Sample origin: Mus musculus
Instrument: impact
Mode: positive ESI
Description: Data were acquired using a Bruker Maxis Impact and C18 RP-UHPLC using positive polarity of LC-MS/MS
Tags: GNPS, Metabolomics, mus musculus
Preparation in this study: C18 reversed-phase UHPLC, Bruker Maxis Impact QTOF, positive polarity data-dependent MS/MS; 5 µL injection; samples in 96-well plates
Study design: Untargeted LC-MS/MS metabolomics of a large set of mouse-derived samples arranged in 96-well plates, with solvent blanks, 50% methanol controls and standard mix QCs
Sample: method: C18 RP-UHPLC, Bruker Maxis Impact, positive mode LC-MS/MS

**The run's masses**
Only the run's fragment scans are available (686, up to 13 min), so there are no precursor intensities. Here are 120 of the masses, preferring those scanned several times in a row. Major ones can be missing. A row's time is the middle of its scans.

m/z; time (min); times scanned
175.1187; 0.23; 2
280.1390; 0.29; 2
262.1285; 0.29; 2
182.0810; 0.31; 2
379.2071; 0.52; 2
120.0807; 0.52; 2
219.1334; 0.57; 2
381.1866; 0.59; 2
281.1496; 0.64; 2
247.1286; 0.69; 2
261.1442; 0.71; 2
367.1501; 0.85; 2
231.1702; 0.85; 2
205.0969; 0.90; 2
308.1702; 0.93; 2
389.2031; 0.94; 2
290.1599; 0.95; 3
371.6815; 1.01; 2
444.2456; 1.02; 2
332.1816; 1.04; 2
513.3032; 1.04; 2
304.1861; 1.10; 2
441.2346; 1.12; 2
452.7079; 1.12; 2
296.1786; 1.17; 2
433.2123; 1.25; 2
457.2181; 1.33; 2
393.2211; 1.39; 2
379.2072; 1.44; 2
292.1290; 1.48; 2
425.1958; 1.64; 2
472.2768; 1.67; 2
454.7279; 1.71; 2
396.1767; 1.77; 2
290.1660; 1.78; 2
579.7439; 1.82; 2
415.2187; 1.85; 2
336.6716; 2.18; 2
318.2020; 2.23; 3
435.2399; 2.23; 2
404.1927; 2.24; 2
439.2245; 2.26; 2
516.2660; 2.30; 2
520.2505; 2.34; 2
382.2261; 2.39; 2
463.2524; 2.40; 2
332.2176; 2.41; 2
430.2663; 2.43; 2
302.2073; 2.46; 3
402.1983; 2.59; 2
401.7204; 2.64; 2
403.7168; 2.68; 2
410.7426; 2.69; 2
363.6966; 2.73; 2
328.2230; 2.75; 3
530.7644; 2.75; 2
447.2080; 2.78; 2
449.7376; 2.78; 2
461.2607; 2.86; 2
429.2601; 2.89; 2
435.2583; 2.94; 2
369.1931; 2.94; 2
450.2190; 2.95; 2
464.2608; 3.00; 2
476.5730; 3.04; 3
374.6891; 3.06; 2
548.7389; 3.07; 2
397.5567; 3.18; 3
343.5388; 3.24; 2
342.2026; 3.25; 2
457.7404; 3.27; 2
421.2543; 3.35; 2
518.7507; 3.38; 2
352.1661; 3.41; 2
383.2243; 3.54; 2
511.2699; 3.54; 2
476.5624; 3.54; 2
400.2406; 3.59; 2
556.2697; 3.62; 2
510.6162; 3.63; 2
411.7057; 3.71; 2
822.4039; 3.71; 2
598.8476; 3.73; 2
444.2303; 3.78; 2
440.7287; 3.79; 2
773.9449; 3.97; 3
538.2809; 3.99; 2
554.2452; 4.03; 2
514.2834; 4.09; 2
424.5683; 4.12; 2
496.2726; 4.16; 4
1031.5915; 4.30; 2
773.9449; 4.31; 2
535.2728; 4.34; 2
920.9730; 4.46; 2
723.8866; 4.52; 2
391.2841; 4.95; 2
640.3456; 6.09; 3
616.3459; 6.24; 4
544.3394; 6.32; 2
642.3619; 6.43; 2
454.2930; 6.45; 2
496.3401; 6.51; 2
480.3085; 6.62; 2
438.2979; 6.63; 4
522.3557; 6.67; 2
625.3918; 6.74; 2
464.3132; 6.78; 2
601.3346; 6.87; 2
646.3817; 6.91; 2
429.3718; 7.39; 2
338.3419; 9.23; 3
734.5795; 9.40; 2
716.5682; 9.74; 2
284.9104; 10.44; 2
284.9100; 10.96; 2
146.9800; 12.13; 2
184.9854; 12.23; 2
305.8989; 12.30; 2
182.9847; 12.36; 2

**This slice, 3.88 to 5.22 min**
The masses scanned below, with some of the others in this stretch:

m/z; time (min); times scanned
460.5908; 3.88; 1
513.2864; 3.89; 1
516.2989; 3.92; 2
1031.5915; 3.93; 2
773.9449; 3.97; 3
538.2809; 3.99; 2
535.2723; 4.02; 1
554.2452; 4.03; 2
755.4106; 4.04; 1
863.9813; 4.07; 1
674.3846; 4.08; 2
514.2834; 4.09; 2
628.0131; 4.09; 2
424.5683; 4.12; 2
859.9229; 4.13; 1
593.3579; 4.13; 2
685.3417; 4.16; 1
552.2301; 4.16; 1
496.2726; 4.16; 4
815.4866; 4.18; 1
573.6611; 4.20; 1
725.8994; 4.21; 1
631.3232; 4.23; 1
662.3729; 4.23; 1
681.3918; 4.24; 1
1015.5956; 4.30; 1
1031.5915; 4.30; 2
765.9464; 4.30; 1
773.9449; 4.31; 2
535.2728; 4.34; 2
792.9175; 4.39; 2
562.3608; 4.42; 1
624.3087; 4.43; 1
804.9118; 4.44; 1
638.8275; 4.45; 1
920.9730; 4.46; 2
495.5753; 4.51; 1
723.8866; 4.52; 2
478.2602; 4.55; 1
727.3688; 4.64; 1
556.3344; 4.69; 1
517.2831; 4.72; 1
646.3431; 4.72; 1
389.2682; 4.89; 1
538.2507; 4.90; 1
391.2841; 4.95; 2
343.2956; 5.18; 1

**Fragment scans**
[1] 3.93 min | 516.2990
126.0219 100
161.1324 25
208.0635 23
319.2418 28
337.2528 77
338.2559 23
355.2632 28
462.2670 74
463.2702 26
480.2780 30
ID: Likely formula C26H45NO7S ([M+H]+, ion C26H46NO7S+).
Annotated peaks: 480.2780: C26H42NO5S+ (loss of 2 H2O); 462.2670: C26H40NO4S+ (loss of 3 H2O); 355.2632: C24H35O2+; 337.2528: C24H33O+; 319.2418: C24H31+; 208.0635: C7H14NO4S+; 161.1324: C12H17+; 126.0219: C2H8NO3S+

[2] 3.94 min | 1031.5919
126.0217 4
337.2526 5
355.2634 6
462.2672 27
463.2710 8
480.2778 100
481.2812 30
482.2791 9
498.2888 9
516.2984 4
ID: Composition C52H91N2O14S2+; not identified further. Likely class: Steroids and steroid derivatives.
Annotated peaks: 516.2984: C26H46NO7S+; 482.2791: C22H44NO8S+; 480.2778: C26H42NO5S+; 462.2672: C26H40NO4S+; 355.2634: C24H35O2+; 126.0217: C2H8NO3S+

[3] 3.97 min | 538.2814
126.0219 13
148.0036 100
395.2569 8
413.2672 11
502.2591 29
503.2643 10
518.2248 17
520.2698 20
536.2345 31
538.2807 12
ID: Appears at about the same time as scan 1, and the two masses fit one molecule, C26H45NO7S, as [M+H]+ there and [M+Na]+ here. The ion is then C26H45NNaO7S+.
Annotated peaks: 538.2807: C26H45NNaO7S+ precursor; 520.2698: C26H43NNaO6S+ (loss of H2O); 413.2672: C24H38NaO4+ (loss of C2H7NO3S); 126.0219: C2H8NO3S+

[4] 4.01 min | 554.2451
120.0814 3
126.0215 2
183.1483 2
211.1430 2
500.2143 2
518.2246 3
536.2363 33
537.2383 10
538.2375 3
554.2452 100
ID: Neutral losses: 2 H2O to 518.2246.

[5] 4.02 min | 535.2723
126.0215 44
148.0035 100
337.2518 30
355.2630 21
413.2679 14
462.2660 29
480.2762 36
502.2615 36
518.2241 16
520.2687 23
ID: No confident match or formula.

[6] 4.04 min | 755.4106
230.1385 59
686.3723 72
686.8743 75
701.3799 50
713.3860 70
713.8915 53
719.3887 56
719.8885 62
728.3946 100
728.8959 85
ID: Neutral losses: 2 H2O to 719.3887, 3 H2O to 701.3799.

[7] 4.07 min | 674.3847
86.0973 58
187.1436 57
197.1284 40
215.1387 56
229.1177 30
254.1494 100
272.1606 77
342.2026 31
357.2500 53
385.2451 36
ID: No confident match or formula.

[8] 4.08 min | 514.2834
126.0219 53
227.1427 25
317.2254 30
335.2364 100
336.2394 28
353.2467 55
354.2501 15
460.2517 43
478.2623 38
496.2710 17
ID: Likely 7-oxo-taurodeoxycholate, CC(CCC(=O)NCCS(=O)(=O)O)C1CCC2C3C(=O)CC4CC(O)CCC4(C)C3CC(O)C12C (C26H43NO7S, [M+H]+). Likely class: Steroids and steroid derivatives.
Annotated peaks: 496.2710: C26H42NO6S+ (loss of H2O); 478.2623: C26H40NO5S+ (loss of 2 H2O); 460.2517: C26H38NO4S+ (loss of 3 H2O); 353.2467: C24H33O2+; 335.2364: C24H31O+; 317.2254: C24H29+; 227.1427: C16H19O+; 126.0219: C2H8NO3S+
Structure candidates for C26H43NO7S [M+H]+, most likely first: 7-oxo-taurodeoxycholate, CC(CCC(=O)NCCS(=O)(=O)O)C1CCC2C3C(=O)CC4CC(O)CCC4(C)C3CC(O)C12C, p=70%; not listed, p=30%

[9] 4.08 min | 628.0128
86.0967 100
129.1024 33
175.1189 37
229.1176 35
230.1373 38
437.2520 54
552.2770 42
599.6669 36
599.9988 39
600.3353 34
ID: Small ions: 86.0967 C5H12N+. Possible markers: 86.0967 (leucine or isoleucine immonium).

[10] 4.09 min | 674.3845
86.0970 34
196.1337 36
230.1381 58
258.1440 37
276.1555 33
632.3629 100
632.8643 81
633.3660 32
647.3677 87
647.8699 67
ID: Small ions: 86.0970 C5H12N+. Possible markers: 86.0970 (leucine or isoleucine immonium).

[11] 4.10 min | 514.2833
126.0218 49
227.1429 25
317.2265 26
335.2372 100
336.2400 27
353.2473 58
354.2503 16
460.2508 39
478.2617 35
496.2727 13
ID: Likely 7-oxo-taurodeoxycholate, CC(CCC(=O)NCCS(=O)(=O)O)C1CCC2C3C(=O)CC4CC(O)CCC4(C)C3CC(O)C12C (C26H43NO7S, [M+H]+). Likely class: Steroids and steroid derivatives.
Annotated peaks: 496.2727: C26H42NO6S+ (loss of H2O); 478.2617: C26H40NO5S+ (loss of 2 H2O); 460.2508: C26H38NO4S+ (loss of 3 H2O); 353.2473: C24H33O2+; 335.2372: C24H31O+; 317.2265: C24H29+; 227.1429: C16H19O+; 126.0218: C2H8NO3S+
Structure candidates for C26H43NO7S [M+H]+, most likely first: 7-oxo-taurodeoxycholate, CC(CCC(=O)NCCS(=O)(=O)O)C1CCC2C3C(=O)CC4CC(O)CCC4(C)C3CC(O)C12C, p=70%; not listed, p=30%

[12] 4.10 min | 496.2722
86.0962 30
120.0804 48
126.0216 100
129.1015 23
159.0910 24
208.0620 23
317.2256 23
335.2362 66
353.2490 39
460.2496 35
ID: Appears at about the same time as scan 8, and together they fit one molecule, C26H43NO7S, as [M+H]+ there and [M+H-H2O]+ here. That would make the ion C26H42NO6S+.
Annotated peaks: 460.2496: C26H38NO4S+ (loss of 2 H2O); 335.2362: C24H31O+; 317.2256: C24H29+; 126.0216: C2H8NO3S+; 86.0962: C5H12N+

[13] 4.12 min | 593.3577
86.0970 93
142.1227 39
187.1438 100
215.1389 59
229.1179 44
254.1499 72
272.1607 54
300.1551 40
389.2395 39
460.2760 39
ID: Small ions: 142.1227 C8H16NO+, 86.0970 C5H12N+. Possible markers: 86.0970 (leucine or isoleucine immonium).

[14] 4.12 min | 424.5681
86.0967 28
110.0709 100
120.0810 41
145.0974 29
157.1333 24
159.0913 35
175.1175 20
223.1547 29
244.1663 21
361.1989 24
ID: Small ions: 159.0913 C10H11N2+, 157.1333 C8H17N2O+, 145.0974 C6H13N2O2+, 110.0709 C5H8N3+, 86.0967 C5H12N+. Possible markers: 159.0913 (tryptophan immonium), 110.0709 (histidine immonium), 86.0967 (leucine or isoleucine immonium).

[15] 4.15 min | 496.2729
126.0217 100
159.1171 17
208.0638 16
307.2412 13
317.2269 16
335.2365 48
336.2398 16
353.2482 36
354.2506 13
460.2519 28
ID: Appears at about the same time as scan 8, and together they fit one molecule, C26H43NO7S, as [M+H]+ there and [M+H-H2O]+ here. That would make the ion C26H42NO6S+.
Annotated peaks: 460.2519: C26H38NO4S+ (loss of 2 H2O); 353.2482: C24H33O2+; 335.2365: C24H31O+; 317.2269: C24H29+; 307.2412: C23H31+; 208.0638: C7H14NO4S+; 159.1171: C12H15+; 126.0217: C2H8NO3S+

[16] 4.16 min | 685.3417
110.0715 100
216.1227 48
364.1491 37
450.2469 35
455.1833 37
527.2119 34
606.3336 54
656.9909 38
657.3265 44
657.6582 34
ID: Unassigned.

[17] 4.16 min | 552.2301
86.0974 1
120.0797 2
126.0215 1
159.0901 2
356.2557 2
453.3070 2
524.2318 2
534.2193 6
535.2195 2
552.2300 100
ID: Neutral losses: H2O to 534.2193.

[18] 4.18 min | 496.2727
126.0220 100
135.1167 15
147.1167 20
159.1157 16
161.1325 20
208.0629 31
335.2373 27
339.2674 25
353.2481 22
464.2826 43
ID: Elutes with scan 8, and together they fit one molecule, C26H43NO7S, as [M+H]+ there and [M+H-H2O]+ here. So this ion is probably C26H42NO6S+.
Annotated peaks: 353.2481: C24H33O2+; 335.2373: C24H31O+; 208.0629: C7H14NO4S+; 161.1325: C12H17+; 159.1157: C12H15+; 147.1167: C11H15+; 135.1167: C10H15+; 126.0220: C2H8NO3S+

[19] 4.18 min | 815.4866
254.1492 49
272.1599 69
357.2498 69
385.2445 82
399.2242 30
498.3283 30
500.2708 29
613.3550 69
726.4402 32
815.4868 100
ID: No confident match or formula.

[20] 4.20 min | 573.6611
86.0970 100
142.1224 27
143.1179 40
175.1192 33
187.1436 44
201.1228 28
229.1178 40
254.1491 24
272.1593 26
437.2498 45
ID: Small ions: 143.1179 C7H15N2O+, 142.1224 C8H16NO+, 86.0970 C5H12N+. Possible markers: 86.0970 (leucine or isoleucine immonium).

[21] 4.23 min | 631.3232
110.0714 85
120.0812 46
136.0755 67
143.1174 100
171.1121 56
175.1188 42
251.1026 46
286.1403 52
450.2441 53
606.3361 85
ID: Small ions: 136.0755 C8H10NO+, 110.0714 C5H8N3+. Possible markers: 136.0755 (tyrosine immonium), 110.0714 (histidine immonium).

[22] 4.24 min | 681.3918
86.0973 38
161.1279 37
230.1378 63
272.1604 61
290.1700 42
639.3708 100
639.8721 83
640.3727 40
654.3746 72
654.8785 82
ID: No annotation.

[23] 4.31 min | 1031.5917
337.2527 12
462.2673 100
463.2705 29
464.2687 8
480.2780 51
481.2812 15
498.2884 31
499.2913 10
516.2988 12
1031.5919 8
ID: Composition C52H91N2O14S2+; not identified further.
Annotated peaks: 1031.5919: C52H91N2O14S2+ precursor; 516.2988: C26H46NO7S+; 464.2687: C22H42NO7S+; 462.2673: C26H40NO4S+

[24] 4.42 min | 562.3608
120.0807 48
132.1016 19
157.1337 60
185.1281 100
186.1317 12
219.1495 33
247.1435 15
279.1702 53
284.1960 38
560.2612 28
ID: Likely formula C29H47N5O6 ([M+H]+, ion C29H48N5O6+). Likely class: Polypeptides.
Annotated peaks: 284.1960: C14H26N3O3+; 279.1702: C15H23N2O3+; 247.1435: C14H19N2O2+; 219.1495: C13H19N2O+; 185.1281: C9H17N2O2+; 157.1337: C8H17N2O+; 132.1016: C6H14NO2+

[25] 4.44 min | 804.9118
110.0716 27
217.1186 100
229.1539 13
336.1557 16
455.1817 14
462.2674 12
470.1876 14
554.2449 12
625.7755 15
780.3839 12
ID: Unknown.

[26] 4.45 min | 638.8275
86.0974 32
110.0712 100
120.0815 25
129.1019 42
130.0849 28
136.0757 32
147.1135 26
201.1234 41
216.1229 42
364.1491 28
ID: Small ions: 136.0757 C8H10NO+, 110.0712 C5H8N3+. Possible markers: 136.0757 (tyrosine immonium), 110.0712 (histidine immonium).

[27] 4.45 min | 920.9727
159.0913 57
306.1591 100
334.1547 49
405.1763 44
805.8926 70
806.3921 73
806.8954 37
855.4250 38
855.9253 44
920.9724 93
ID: Small ions: 159.0913 C10H11N2+. Possible markers: 159.0913 (tryptophan immonium).

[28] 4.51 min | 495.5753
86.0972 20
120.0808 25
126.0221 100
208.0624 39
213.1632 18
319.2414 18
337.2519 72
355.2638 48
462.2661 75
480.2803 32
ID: Not annotated.

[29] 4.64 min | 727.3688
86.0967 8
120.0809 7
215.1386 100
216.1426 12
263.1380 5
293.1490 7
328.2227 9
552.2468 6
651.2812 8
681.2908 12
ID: Small ions: 86.0967 C5H12N+.

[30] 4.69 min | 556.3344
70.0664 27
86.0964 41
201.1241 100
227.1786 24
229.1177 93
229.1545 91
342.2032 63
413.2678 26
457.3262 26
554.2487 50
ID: Ion formula probably C26H46N5O8+.
Annotated peaks: 457.3262: C24H45N2O6+ (loss of C2HN3O2); 413.2678: C24H35N3O3+•; 342.2032: C16H28N3O5+; 229.1545: C11H21N2O3+; 229.1177: C10H17N2O4+; 227.1786: C17H23+; 201.1241: C9H17N2O3+; 86.0964: C5H12N+

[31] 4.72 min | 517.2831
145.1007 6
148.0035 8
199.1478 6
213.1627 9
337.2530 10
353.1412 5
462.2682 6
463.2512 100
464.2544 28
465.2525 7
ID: [M+H]+ of C26H44O8S; best candidate, uncertain: CC(CCC(=O)OCCS(=O)(=O)O)C1CCC2C3C(O)CC4CC(O)CCC4(C)C3CC(O)C12C. Likely class: Steroids and steroid derivatives.
Annotated peaks: 465.2525: C22H41O8S+ (loss of C4H4); 463.2512: C26H39O5S+ (loss of 3 H2O); 337.2530: C24H33O+; 213.1627: C16H21+; 199.1478: C15H19+; 145.1007: C11H13+
Structure candidates for C26H44O8S [M+H]+, most likely first: CC(CCC(=O)OCCS(=O)(=O)O)C1CCC2C3C(O)CC4CC(O)CCC4(C)C3CC(O)C12C, p=62%; not listed, p=38%

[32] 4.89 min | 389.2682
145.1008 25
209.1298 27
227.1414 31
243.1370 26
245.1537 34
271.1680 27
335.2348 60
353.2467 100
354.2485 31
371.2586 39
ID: Likely formula C24H40O6 ([M+H-2H2O]+, ion C24H37O4+). Likely class: Steroids and steroid derivatives.
Annotated peaks: 371.2586: C24H35O3+ (loss of H2O); 353.2467: C24H33O2+ (loss of 2 H2O); 271.1680: C18H23O2+ (loss of C6H14O2); 245.1537: C16H21O2+ (loss of C8H16O2); 243.1370: C16H19O2+ (loss of C8H18O2); 145.1008: C11H13+
Structure candidates, most likely first: 3beta,7alpha,12alpha-Trihydroxychol-5-en-24-oic Acid, CC(CCC(=O)O)C1CCC2C3C(O)C=C4CC(O)CCC4(C)C3CC(O)C12C as [M+H-H2O]+, p=11%; CC(CCC(=O)O)C1CCC2C3C(O)C(O)C4CC(O)CCC4(C)C3CC(O)C12C as [M+H-2H2O]+, p=5%; CC(CCC(=O)O)C1CCC2C3C(=O)C(O)C4CC(O)CCC4(C)C3CCC12C as [M+H-H2O]+, p=4%; not listed, p=80%

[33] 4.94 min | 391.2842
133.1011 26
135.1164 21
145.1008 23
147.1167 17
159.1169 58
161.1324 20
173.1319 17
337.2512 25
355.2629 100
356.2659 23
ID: Likely formula C24H38O4 ([M+H]+, ion C24H39O4+). Likely class: Steroids and steroid derivatives.
Annotated peaks: 355.2629: C24H35O2+ (loss of 2 H2O); 337.2512: C24H33O+ (loss of 3 H2O); 173.1319: C13H17+; 161.1324: C12H17+; 159.1169: C12H15+; 147.1167: C11H15+; 145.1008: C11H13+; 135.1164: C10H15+; 133.1011: C10H13+
Structure candidates, most likely first: CC(CCC(=O)O)C1CCC2C3CC(=O)C4CC(O)CCC4(C)C3CCC12C as [M+H]+, p=16%; 3beta,7beta-Dihydroxychol-5-en-24-oic Acid, CC(CCC(=O)O)C1CCC2C3C(O)C=C4CC(O)CCC4(C)C3CCC12C as [M+H]+, p=6%; Muricholic acid, CC(CCC(=O)O)C1CCC2C3C(O)C(O)C4CC(O)CCC4(C)C3CCC12C as [M+H-H2O]+, p=4%; 12alpha-hydroxy-3-oxo-5beta-cholan-24-oate, CC(CCC(=O)O)C1CCC2C3CCC4CC(=O)CCC4(C)C3CC(O)C12C as [M+H]+, p=4%; not listed, p=70%

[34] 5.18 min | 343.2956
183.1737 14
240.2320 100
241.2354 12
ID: Composition C19H39N2O3+; not identified further.
Annotated peaks: 240.2320: C15H30NO+ (loss of C4H9NO2); 183.1737: C12H23O+ (loss of C7H16N2O2)

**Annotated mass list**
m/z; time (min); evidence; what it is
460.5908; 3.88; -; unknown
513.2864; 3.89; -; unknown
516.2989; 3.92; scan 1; probably C26H45NO7S [M+H]+
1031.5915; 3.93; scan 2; C52H91N2O14S2+
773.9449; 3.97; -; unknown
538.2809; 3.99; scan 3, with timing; probably [M+Na]+ of the molecule that gives 516.2989 (C26H45NO7S)
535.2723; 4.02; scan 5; unknown
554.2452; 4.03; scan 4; unknown
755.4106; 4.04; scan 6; unknown
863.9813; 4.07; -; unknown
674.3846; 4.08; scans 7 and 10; unknown
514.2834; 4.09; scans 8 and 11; likely 7-oxo-taurodeoxycholate, C26H43NO7S [M+H]+
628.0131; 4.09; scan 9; unknown
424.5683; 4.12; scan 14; unknown
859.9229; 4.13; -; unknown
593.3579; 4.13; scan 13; unknown
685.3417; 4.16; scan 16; unknown
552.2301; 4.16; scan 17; unknown
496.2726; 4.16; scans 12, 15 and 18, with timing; probably [M+H-H2O]+ of the molecule that gives 514.2834 (likely 7-oxo-taurodeoxycholate)
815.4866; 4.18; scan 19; unknown
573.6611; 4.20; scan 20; unknown
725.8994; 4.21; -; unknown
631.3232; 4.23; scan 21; unknown
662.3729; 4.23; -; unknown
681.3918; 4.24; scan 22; unknown
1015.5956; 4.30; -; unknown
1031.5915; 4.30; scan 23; C52H91N2O14S2+
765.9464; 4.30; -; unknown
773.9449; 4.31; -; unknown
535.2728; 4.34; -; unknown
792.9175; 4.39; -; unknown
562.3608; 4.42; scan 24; probably C29H47N5O6 [M+H]+
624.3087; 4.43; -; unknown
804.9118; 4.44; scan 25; unknown
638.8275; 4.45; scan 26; unknown
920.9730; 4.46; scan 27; unknown
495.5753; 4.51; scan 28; unknown
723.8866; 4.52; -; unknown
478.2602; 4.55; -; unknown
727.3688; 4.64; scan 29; unknown
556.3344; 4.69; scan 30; tentatively C26H46N5O8+
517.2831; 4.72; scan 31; tentatively CC(CCC(=O)OCCS(=O)(=O)O)C1CCC2C3C(O)CC4CC(O)CCC4(C)C3CC(O)C12C, C26H44O8S [M+H]+
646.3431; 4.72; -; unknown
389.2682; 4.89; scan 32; probably C24H40O6 [M+H-2H2O]+
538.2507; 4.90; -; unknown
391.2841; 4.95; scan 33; probably C24H38O4 [M+H]+
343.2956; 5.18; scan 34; C19H39N2O3+

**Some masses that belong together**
- At 3.92 min, 2 masses probably come from one molecule, C26H45NO7S: 516.2989 [M+H]+ and 538.2809 [M+Na]+.
- At 4.09 min, 2 masses probably come from one molecule, likely 7-oxo-taurodeoxycholate (C26H43NO7S): 514.2834 [M+H]+ and 496.2726 [M+H-H2O]+.